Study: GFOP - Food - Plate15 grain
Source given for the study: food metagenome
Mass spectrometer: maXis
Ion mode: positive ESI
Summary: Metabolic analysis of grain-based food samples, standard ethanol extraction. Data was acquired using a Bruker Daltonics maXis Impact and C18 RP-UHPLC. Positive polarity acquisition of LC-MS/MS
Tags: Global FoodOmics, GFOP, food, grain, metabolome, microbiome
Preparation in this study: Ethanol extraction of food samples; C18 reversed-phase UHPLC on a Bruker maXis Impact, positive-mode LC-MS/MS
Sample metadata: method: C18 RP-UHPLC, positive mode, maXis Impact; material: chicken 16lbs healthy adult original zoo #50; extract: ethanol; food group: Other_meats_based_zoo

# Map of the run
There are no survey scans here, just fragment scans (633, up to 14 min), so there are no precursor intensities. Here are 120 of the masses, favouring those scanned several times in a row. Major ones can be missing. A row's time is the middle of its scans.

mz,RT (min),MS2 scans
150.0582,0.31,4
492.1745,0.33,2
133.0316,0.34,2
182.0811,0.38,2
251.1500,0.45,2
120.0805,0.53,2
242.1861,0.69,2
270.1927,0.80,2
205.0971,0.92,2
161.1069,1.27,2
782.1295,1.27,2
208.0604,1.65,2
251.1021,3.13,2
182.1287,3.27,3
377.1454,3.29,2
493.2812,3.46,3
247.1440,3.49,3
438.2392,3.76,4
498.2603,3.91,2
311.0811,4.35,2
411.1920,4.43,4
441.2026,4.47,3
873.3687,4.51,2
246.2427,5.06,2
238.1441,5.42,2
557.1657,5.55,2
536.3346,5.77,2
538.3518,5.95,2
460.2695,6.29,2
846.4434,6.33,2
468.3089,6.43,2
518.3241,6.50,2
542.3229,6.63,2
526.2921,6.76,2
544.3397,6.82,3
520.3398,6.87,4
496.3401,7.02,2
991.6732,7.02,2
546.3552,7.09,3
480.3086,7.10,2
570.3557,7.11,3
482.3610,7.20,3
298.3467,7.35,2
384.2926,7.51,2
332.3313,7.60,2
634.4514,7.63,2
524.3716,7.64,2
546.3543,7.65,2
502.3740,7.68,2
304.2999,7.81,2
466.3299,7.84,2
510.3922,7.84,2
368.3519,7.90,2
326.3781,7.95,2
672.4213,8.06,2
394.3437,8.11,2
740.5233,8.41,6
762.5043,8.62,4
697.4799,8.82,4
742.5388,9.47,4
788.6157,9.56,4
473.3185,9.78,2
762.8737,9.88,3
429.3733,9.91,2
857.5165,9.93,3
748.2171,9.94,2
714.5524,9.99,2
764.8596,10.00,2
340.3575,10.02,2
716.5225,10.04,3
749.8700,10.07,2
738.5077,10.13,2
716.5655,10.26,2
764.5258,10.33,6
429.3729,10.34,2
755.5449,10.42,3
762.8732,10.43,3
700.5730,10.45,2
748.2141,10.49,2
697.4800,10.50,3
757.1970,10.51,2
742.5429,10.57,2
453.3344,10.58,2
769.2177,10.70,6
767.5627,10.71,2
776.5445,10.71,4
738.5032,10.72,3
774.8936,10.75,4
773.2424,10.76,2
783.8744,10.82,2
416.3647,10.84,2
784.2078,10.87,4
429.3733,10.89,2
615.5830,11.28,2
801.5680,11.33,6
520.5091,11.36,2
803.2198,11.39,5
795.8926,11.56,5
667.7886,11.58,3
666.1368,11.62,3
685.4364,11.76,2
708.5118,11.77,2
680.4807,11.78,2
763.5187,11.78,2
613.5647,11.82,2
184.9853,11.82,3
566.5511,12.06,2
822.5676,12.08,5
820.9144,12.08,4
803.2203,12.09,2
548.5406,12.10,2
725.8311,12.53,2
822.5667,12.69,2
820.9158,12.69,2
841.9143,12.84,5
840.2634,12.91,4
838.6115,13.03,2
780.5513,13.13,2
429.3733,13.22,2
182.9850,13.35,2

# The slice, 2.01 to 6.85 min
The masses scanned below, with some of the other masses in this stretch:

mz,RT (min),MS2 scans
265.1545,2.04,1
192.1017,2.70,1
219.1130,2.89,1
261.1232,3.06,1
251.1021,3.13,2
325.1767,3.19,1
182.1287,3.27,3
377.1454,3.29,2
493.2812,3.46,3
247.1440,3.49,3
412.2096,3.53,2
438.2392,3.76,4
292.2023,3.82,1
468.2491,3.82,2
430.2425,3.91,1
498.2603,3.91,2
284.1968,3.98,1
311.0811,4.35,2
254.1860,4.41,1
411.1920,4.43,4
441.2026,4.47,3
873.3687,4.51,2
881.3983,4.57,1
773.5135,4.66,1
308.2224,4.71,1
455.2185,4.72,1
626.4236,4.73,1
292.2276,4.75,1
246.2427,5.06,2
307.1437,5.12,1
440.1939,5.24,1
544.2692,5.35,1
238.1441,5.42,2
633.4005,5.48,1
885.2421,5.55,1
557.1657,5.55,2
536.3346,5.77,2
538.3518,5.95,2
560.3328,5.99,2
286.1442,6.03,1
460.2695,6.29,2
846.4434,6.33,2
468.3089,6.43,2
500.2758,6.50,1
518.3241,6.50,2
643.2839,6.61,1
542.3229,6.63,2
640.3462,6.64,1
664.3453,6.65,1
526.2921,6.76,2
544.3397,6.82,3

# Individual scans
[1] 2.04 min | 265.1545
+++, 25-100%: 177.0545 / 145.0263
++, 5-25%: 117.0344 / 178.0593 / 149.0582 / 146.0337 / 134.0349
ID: Tentative composition C14H21N2O3+. The call may need more than this one scan.

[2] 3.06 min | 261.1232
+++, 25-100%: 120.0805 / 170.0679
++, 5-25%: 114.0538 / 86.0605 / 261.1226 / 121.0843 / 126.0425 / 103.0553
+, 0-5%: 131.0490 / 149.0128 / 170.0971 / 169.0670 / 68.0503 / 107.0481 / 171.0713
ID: Likely cyclo(Phe-4-Hyp), O=C1C(Cc2ccccc2)N=C(O)C2CC(O)CN12 (C14H16N2O3, [M+H]+). Confidence 0.71. Class: Carboxylic acids and derivatives.
Peaks: 261.1226 precursor; 170.0971 C12H12N+ (C2H5NO3 lost); 170.0679 C7H10N2O3+•; 131.0490 C9H7O+ (C5H10N2O2 lost); 120.0805 C8H10N+ phenylalanine immonium; 86.0605 C4H8NO+ (C10H9NO2 lost)
Candidates for C14H16N2O3 [M+H]+, with the chance of each: cyclo(Phe-4-Hyp), O=C1C(Cc2ccccc2)N=C(O)C2CC(O)CN12, p=0.71; cyclo(-L-Phe-D-6-Hyp), O=C1C(Cc2ccccc2)N=C(O)C2(O)CCCN12, p=0.10; not listed, p=0.19

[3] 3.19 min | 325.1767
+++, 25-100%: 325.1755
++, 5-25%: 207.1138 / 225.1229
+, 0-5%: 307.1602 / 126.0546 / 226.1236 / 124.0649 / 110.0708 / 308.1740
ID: Fragments with one fitting formula: 126.0546 C6H8NO2+, 110.0708 C5H8N3+. No confident formula. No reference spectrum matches.

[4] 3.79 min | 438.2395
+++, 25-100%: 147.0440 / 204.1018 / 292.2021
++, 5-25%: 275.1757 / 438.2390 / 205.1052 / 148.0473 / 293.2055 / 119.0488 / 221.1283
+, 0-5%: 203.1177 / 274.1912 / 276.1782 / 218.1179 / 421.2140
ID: C25H31N3O4, seen as [M+H]+. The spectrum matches Dicoumaroyl Spermidine, c1(O)ccc(C=CC(=O)NCCCCNCCCNC(=O)C=Cc2ccc(O)cc2)cc1 (MSI level 2). (Benzenoids / Benzene and substituted derivatives).
Peaks: 438.2390 precursor; 292.2021 C16H26N3O2+ (C9H6O2 lost); 275.1757 C16H23N2O2+ (C9H9NO2 lost); 274.1912 C16H24N3O+ (C9H8O3 lost); 221.1283 C12H17N2O2+ (piece *NCCCNC(=O)C=Cc1ccc(O)cc1); 204.1018 C12H14NO2+ (piece *CCCNC(=O)C=Cc1ccc(O)cc1); 203.1177 C12H15N2O+; 147.0440 C9H7O2+ coumaroyl acylium; 119.0488 C8H7O+ (piece *C=Cc1ccc(O)cc1)

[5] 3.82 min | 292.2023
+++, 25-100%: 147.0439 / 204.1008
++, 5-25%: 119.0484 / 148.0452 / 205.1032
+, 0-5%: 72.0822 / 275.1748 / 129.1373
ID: Likely formula C16H25N3O2 ([M+H]+, ion C16H26N3O2+). Confidence 0.95.
Peaks: 204.1008 C12H14NO2+ (C4H12N2 lost); 147.0439 C9H7O2+ (C7H19N3 lost); 119.0484 C8H7O+ (C8H19N3O lost)
Candidates for C16H25N3O2 [M+H]+, with the chance of each: p-Coumaroyl spermidine, NCCCNCCCCNC(=O)C=Cc1ccc(O)cc1, p=0.18; NCCCCNCCCNC(=O)C=Cc1ccc(O)cc1 (in silico), p=0.16; not listed, p=0.66

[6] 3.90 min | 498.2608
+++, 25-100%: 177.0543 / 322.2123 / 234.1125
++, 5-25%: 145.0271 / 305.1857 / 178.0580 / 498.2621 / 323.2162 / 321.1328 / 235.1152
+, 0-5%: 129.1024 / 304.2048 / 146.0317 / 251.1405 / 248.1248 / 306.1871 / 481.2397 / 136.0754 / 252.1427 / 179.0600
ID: [M+H]+, C27H35N3O6, COc1cc(C=CC(=O)NCCCCNCCCNC(=O)C=Cc2ccc(O)c(OC)c2)ccc1O, Di-feruloyl-spermidine [level 2].
Peaks: 498.2621 precursor; 322.2123 C17H28N3O3+ (C10H8O3 lost); 305.1857 C17H25N2O3+ (C10H11NO3 lost); 234.1125 C13H16NO3+ (piece *CCCNC(=O)C=Cc1ccc(O)c(OC)c1); 177.0543 C10H9O3+ feruloyl acylium

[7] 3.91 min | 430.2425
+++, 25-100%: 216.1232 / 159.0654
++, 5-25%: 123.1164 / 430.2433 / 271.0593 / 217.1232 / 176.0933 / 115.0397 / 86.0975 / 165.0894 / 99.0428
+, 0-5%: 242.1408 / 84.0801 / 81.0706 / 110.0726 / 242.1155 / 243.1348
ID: Likely COC(=O)CCC(=O)OCCN1C(C)(C)CC(OC(=O)CCC(=O)OC)CC1(C)C (C21H35NO8, [M+H]+). Confidence 0.77. Class: Carboxylic acids and derivatives.
Peaks: 430.2433 precursor; 216.1232 C10H18NO4+; 159.0654 C7H11O4+ (piece *CCOC(=O)CCC(=O)OC); 123.1164 C9H15+; 115.0397 C5H7O3+ (piece *C(=O)CCC(=O)OC); 84.0801 C5H10N+ tetrahydropyridinium (piperidine type); 81.0706 C6H9+
Candidates for C21H35NO8 [M+H]+, with the chance of each: COC(=O)CCC(=O)OCCN1C(C)(C)CC(OC(=O)CCC(=O)OC)CC1(C)C, p=0.77; not listed, p=0.23

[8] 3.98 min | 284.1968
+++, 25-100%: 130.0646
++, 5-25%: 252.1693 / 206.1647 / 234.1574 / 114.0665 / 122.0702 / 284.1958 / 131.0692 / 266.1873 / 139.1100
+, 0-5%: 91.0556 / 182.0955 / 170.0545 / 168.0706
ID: Neutral losses: CH4O to 252.1693. Tentative formulas, best first: C14H26N3O3+, score 0.88. If right, neutral C14H25N3O3, [M+H]+. If C14H26N3O3+: fragments: 252.1693 C13H22N3O2+, 206.1647 C12H20N3+, 130.0646 C9H8N+, 122.0702 C6H8N3+, 114.0665 C4H8N3O+. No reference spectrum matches.

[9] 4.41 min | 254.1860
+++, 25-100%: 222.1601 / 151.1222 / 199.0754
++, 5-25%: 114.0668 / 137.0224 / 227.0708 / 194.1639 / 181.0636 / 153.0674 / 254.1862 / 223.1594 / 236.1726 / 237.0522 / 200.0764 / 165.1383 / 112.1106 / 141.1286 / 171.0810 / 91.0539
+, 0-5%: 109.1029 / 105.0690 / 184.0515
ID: Tentative composition C13H24N3O2+. The call may need more than this one scan. Confidence 0.62.
Peaks: 254.1862 precursor; 222.1601 C12H20N3O+ (CH4O lost); 165.1383 C10H17N2+ (C3H7NO2 lost); 151.1222 C9H15N2+ (C4H9NO2 lost); 114.0668 C4H8N3O+ (C9H16O lost); 91.0539 C7H7+ (C6H17N3O2 lost)

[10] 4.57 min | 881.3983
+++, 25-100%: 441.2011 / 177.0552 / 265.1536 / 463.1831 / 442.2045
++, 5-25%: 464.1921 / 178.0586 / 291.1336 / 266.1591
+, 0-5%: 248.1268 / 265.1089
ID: Composition C48H57N4O12+; not identified further. Confidence 0.92.
Peaks: 464.1921 C23H30NO9+; 441.2011 C24H29N2O6+; 291.1336 C15H19N2O4+; 265.1536 C14H21N2O3+; 177.0552 C10H9O3+

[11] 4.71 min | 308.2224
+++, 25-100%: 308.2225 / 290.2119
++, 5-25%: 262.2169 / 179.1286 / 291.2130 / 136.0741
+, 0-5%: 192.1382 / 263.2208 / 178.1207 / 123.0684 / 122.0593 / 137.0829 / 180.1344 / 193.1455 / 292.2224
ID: Likely formula C18H29NO3 ([M+H]+, ion C18H30NO3+). Confidence 1.00.
Peaks: 308.2225 precursor; 290.2119 C18H28NO2+ (H2O lost); 262.2169 C17H28NO+ (CH2O2 lost); 192.1382 C12H18NO+ (C6H12O2 lost); 122.0593 C7H8NO+ (C11H22O2 lost)

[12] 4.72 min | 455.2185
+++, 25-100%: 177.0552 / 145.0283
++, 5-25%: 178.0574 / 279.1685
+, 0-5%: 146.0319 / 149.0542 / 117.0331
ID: Likely formula C25H30N2O6 ([M+H]+, ion C25H31N2O6+). Confidence 1.00. Class: Cinnamic acids and derivatives.
Peaks: 177.0552 C10H9O3+; 145.0283 C9H5O2+
Candidates for C25H30N2O6 [M+H]+, with the chance of each: COc1cc(C=CC(=O)NCCCCCNC(=O)C=Cc2ccc(O)c(OC)c2)ccc1O (in silico), p=0.21; not listed, p=0.79

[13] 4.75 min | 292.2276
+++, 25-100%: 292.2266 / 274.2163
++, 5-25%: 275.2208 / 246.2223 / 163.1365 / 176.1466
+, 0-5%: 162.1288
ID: Likely formula C18H29NO2 ([M+H]+, ion C18H30NO2+). Confidence 0.98.
Peaks: 292.2266 precursor; 274.2163 C18H28NO+ (H2O lost); 246.2223 C17H28N+ (CH2O2 lost)

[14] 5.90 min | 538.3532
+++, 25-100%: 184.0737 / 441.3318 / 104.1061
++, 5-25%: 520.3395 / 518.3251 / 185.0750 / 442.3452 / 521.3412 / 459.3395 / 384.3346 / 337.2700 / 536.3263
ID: Likely formula C26H52NO8P ([M+H]+, ion C26H53NO8P+). Confidence 0.94. Class: Glycerophospholipids.
Peaks: 520.3395 C26H51NO7P+ (H2O lost); 442.3452 C25H49NO3P+ (CH4O5 lost); 441.3318 C22H50O6P+ (C4H3NO2 lost); 184.0737 C5H15NO4P+; 104.1061 C5H14NO+

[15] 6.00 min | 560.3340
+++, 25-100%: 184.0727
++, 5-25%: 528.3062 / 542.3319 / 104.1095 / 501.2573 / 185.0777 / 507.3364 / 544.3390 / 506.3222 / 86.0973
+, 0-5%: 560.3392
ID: Appears at about the same time as scan 14, and the two masses fit one molecule, C26H52NO8P, as [M+H]+ there and [M+Na]+ here. Going by this scan only: Likely formula C28H50NO8P ([M+H]+, ion C28H51NO8P+). Confidence 0.96.
Peaks: 560.3392 precursor; 528.3062 C27H47NO7P+ (CH4O lost); 506.3222 C25H49NO7P+ (C3H2O lost); 184.0727 C5H15NO4P+

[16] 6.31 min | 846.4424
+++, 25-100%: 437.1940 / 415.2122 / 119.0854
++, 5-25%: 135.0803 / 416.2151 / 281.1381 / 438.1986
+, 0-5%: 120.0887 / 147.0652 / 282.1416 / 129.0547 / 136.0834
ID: Fragments with one fitting formula: 135.0803 C9H11O+, 119.0854 C9H11+. No confident formula. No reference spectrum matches.

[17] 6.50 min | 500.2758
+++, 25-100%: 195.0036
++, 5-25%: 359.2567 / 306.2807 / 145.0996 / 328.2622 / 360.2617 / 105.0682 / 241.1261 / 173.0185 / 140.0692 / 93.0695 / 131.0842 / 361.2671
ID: Probably LPE 18:2, C23H44NO7P, as [M+Na]+. A better scan would help confirm this. Confidence 0.78.
Peaks: 328.2622 C22H34NO+; 195.0036 C3H9NaO6P+; 93.0695 C7H9+

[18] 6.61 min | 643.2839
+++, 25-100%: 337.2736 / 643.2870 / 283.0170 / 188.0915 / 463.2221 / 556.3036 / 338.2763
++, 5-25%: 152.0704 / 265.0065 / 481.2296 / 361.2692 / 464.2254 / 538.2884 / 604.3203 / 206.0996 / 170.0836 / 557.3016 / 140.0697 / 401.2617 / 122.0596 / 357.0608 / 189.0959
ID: Likely formula C29H49O12P ([M+Na]+, ion C29H49NaO12P+).

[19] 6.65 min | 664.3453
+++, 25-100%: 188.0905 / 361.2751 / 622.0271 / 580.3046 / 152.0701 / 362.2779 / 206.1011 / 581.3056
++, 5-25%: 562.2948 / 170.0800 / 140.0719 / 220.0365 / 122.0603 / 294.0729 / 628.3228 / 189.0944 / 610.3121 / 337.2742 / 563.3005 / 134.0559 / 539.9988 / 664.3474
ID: Likely formula C31H54NO12P ([M+H]+, ion C31H55NO12P+). Confidence 0.80.
Peaks: 664.3474 precursor; 628.3228 C31H51NO10P+ (2 H2O lost); 610.3121 C31H49NO9P+ (3 H2O lost); 580.3046 C30H47NO8P+; 337.2742 C21H37O3+; 294.0729 C10H17NO7P+; 220.0365 C7H11NO5P+; 206.1011 C8H16NO5+; 170.0800 C8H12NO3+; 152.0701 C8H10NO2+; 122.0603 C7H8NO+
Candidates for C31H54NO12P [M+H]+, with the chance of each: CCCCCC=CCC=CCC=CCC=CCCCC(=O)OC(CO)COP(=O)(O)OCCNCC1(O)OCC(O)C(O)C1O (in silico), p=0.13; CCCCCC=CCC=CCC=CCC=CCCCC(=O)OCC(O)COP(=O)(O)OCCNCC1(O)OCC(O)C(O)C1O (in silico), p=0.06; not listed, p=0.81

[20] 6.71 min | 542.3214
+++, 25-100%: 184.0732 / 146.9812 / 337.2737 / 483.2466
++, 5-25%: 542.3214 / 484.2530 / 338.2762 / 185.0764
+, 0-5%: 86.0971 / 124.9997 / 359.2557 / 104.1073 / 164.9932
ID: Tentative composition C26H50NNaO7P+. Confidence 0.87.
Peaks: 542.3214 precursor; 483.2466 C23H41NaO7P+ (C3H9N lost); 337.2737 C21H37O3+; 146.9812 C2H5NaO4P+

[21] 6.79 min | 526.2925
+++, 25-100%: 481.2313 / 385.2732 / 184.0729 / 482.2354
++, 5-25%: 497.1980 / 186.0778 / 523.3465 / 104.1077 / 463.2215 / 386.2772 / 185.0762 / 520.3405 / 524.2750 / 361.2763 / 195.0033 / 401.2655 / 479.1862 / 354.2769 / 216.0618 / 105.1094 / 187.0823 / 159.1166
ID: Tentative composition C27H45NO7P+. A better scan would help confirm this.

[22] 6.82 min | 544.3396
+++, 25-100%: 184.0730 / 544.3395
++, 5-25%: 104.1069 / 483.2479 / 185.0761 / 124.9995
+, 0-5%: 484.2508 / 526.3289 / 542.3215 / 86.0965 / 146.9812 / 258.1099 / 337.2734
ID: Probably LPC 20:4, C28H50NO7P, as [M+H]+. Confidence 0.73.
Peaks: 544.3395 precursor; 526.3289 C28H49NO6P+ (H2O lost); 184.0730 C5H15NO4P+; 124.9995 C2H6O4P+; 104.1069 C5H14NO+

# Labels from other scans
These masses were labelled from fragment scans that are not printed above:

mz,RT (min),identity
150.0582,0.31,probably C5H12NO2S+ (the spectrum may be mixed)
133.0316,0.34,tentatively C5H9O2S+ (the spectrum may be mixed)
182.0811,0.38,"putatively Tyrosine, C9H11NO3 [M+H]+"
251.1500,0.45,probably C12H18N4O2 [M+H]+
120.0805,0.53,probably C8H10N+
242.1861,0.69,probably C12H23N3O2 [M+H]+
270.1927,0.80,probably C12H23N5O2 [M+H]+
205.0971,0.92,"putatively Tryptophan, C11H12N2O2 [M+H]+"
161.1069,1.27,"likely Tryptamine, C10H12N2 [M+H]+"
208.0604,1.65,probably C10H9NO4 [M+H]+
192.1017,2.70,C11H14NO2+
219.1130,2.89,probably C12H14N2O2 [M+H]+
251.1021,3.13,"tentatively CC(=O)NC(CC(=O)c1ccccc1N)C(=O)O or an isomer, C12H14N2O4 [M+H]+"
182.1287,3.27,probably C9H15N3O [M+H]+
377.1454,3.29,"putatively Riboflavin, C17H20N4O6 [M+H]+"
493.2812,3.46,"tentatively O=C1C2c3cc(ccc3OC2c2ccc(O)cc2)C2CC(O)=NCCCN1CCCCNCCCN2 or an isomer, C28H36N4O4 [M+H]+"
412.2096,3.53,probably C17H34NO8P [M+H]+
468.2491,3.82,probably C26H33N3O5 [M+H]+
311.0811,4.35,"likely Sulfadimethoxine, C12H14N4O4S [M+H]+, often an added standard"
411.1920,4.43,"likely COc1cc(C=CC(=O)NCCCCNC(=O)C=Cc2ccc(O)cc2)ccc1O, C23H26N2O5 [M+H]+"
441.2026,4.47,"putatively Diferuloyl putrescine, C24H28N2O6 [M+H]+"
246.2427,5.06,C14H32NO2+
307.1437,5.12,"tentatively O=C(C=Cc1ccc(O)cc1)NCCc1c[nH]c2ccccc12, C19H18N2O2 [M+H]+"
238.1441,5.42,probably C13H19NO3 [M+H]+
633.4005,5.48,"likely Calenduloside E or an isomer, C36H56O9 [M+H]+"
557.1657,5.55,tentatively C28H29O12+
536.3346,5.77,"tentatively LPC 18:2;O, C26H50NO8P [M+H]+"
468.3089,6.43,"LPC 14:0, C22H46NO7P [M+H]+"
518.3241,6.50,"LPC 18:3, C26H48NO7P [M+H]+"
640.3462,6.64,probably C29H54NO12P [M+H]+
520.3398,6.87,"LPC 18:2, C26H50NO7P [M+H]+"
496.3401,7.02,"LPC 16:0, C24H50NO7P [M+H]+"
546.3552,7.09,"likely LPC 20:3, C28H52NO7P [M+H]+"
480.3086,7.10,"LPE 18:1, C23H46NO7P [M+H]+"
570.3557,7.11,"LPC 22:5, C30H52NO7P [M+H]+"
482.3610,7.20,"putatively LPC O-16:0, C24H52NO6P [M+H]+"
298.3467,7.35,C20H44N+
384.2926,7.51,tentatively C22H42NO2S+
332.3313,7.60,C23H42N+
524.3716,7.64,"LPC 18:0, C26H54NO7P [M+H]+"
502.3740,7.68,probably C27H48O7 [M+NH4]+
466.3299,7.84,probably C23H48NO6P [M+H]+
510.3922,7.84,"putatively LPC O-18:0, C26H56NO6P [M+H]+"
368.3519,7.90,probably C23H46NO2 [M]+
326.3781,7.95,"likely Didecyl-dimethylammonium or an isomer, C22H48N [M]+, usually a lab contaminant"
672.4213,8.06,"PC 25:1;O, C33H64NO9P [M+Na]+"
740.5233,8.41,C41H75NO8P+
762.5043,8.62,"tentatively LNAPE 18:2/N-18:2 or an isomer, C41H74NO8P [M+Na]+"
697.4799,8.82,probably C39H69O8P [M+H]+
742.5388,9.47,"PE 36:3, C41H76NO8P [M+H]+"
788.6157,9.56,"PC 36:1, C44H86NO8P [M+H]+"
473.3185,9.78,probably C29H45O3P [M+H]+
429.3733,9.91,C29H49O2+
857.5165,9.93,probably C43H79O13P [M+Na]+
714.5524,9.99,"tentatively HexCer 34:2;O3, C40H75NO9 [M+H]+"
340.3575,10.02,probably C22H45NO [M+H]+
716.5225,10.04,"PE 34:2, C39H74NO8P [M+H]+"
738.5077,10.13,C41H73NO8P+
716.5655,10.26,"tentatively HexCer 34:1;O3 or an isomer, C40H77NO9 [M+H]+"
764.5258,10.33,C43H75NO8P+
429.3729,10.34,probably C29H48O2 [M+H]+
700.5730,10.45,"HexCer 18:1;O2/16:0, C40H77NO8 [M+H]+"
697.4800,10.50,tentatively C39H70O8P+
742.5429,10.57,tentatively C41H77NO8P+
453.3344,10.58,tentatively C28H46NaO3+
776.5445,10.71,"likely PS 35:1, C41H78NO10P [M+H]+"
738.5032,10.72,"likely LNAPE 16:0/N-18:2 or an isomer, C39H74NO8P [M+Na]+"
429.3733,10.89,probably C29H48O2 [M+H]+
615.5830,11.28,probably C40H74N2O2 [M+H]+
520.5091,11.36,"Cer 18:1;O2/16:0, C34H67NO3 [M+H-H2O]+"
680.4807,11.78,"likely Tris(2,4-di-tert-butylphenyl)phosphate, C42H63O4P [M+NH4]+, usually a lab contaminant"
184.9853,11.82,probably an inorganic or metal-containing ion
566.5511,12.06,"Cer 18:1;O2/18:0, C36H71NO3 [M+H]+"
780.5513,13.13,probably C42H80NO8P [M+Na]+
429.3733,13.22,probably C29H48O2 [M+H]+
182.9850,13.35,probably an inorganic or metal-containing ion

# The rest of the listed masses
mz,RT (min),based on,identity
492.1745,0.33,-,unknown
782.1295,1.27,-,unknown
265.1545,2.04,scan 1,tentatively C14H21N2O3+
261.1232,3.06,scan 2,"likely cyclo(Phe-4-Hyp), C14H16N2O3 [M+H]+"
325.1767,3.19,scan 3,unknown
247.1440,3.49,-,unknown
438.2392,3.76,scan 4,"putatively Dicoumaroyl Spermidine, C25H31N3O4 [M+H]+"
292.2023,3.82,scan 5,probably C16H25N3O2 [M+H]+
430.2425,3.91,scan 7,"likely COC(=O)CCC(=O)OCCN1C(C)(C)CC(OC(=O)CCC(=O)OC)CC1(C)C, C21H35NO8 [M+H]+, usually a lab contaminant"
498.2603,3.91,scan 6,"putatively Di-feruloyl-spermidine, C27H35N3O6 [M+H]+"
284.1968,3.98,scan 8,unknown
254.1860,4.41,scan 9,tentatively C13H24N3O2+
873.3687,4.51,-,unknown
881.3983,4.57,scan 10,C48H57N4O12+
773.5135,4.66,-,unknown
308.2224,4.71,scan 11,probably C18H29NO3 [M+H]+
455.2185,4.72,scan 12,probably C25H30N2O6 [M+H]+
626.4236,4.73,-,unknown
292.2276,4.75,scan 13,probably C18H29NO2 [M+H]+
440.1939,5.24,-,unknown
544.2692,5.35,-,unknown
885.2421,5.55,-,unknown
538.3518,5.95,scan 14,probably C26H52NO8P [M+H]+
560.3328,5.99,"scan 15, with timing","probably C28H50NO8P [M+H]+, though it may just be [M+Na]+ of the molecule that gives 538.3518 (C26H52NO8P)"
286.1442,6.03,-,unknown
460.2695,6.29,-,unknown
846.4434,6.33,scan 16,unknown
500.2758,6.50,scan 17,"likely LPE 18:2, C23H44NO7P [M+Na]+"
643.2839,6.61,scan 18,probably C29H49O12P [M+Na]+
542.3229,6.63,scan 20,tentatively C26H50NNaO7P+
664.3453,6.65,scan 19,probably C31H54NO12P [M+H]+
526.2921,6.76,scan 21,tentatively C27H45NO7P+
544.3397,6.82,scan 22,"likely LPC 20:4, C28H50NO7P [M+H]+"
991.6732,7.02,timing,probably [2M+H]+ of the molecule that gives 496.3401 (LPC 16:0)
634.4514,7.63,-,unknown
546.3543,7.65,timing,probably [M+Na]+ of the molecule that gives 524.3716 (LPC 18:0)
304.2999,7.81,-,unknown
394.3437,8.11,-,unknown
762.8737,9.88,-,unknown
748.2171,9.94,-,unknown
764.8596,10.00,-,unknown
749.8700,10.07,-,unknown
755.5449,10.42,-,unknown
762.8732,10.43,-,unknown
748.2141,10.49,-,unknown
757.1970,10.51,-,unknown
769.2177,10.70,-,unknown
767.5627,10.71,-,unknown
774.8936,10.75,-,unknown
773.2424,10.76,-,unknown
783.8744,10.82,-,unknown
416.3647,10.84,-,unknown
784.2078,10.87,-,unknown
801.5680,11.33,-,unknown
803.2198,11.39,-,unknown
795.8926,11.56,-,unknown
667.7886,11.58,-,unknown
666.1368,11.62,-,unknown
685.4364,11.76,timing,"probably [M+Na]+ of the molecule that gives 680.4807 (likely Tris(2,4-di-tert-butylphenyl)phosphate), usually a lab contaminant"
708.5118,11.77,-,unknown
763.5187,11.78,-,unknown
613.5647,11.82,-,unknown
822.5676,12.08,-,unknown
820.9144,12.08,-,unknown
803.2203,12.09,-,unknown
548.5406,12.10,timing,probably [M+H-H2O]+ of the molecule that gives 566.5511 (Cer 18:1;O2/18:0)
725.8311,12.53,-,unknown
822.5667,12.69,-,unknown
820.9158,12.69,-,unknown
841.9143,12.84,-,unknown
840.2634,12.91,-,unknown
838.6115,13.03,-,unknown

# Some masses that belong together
- At 7.02 min, 2 masses probably come from one molecule, LPC 16:0 (C24H50NO7P): 496.3401 [M+H]+ and 991.6732 [2M+H]+.
- At 7.64 min, 2 masses probably come from one molecule, LPC 18:0 (C26H54NO7P): 524.3716 [M+H]+ and 546.3543 [M+Na]+.
- At 11.78 min, 2 masses probably come from one molecule, likely Tris(2,4-di-tert-butylphenyl)phosphate (C42H63O4P), usually a lab contaminant: 680.4807 [M+NH4]+ and 685.4364 [M+Na]+.
- At 12.06 min, 2 masses probably come from one molecule, Cer 18:1;O2/18:0 (C36H71NO3): 566.5511 [M+H]+ and 548.5406 [M+H-H2O]+.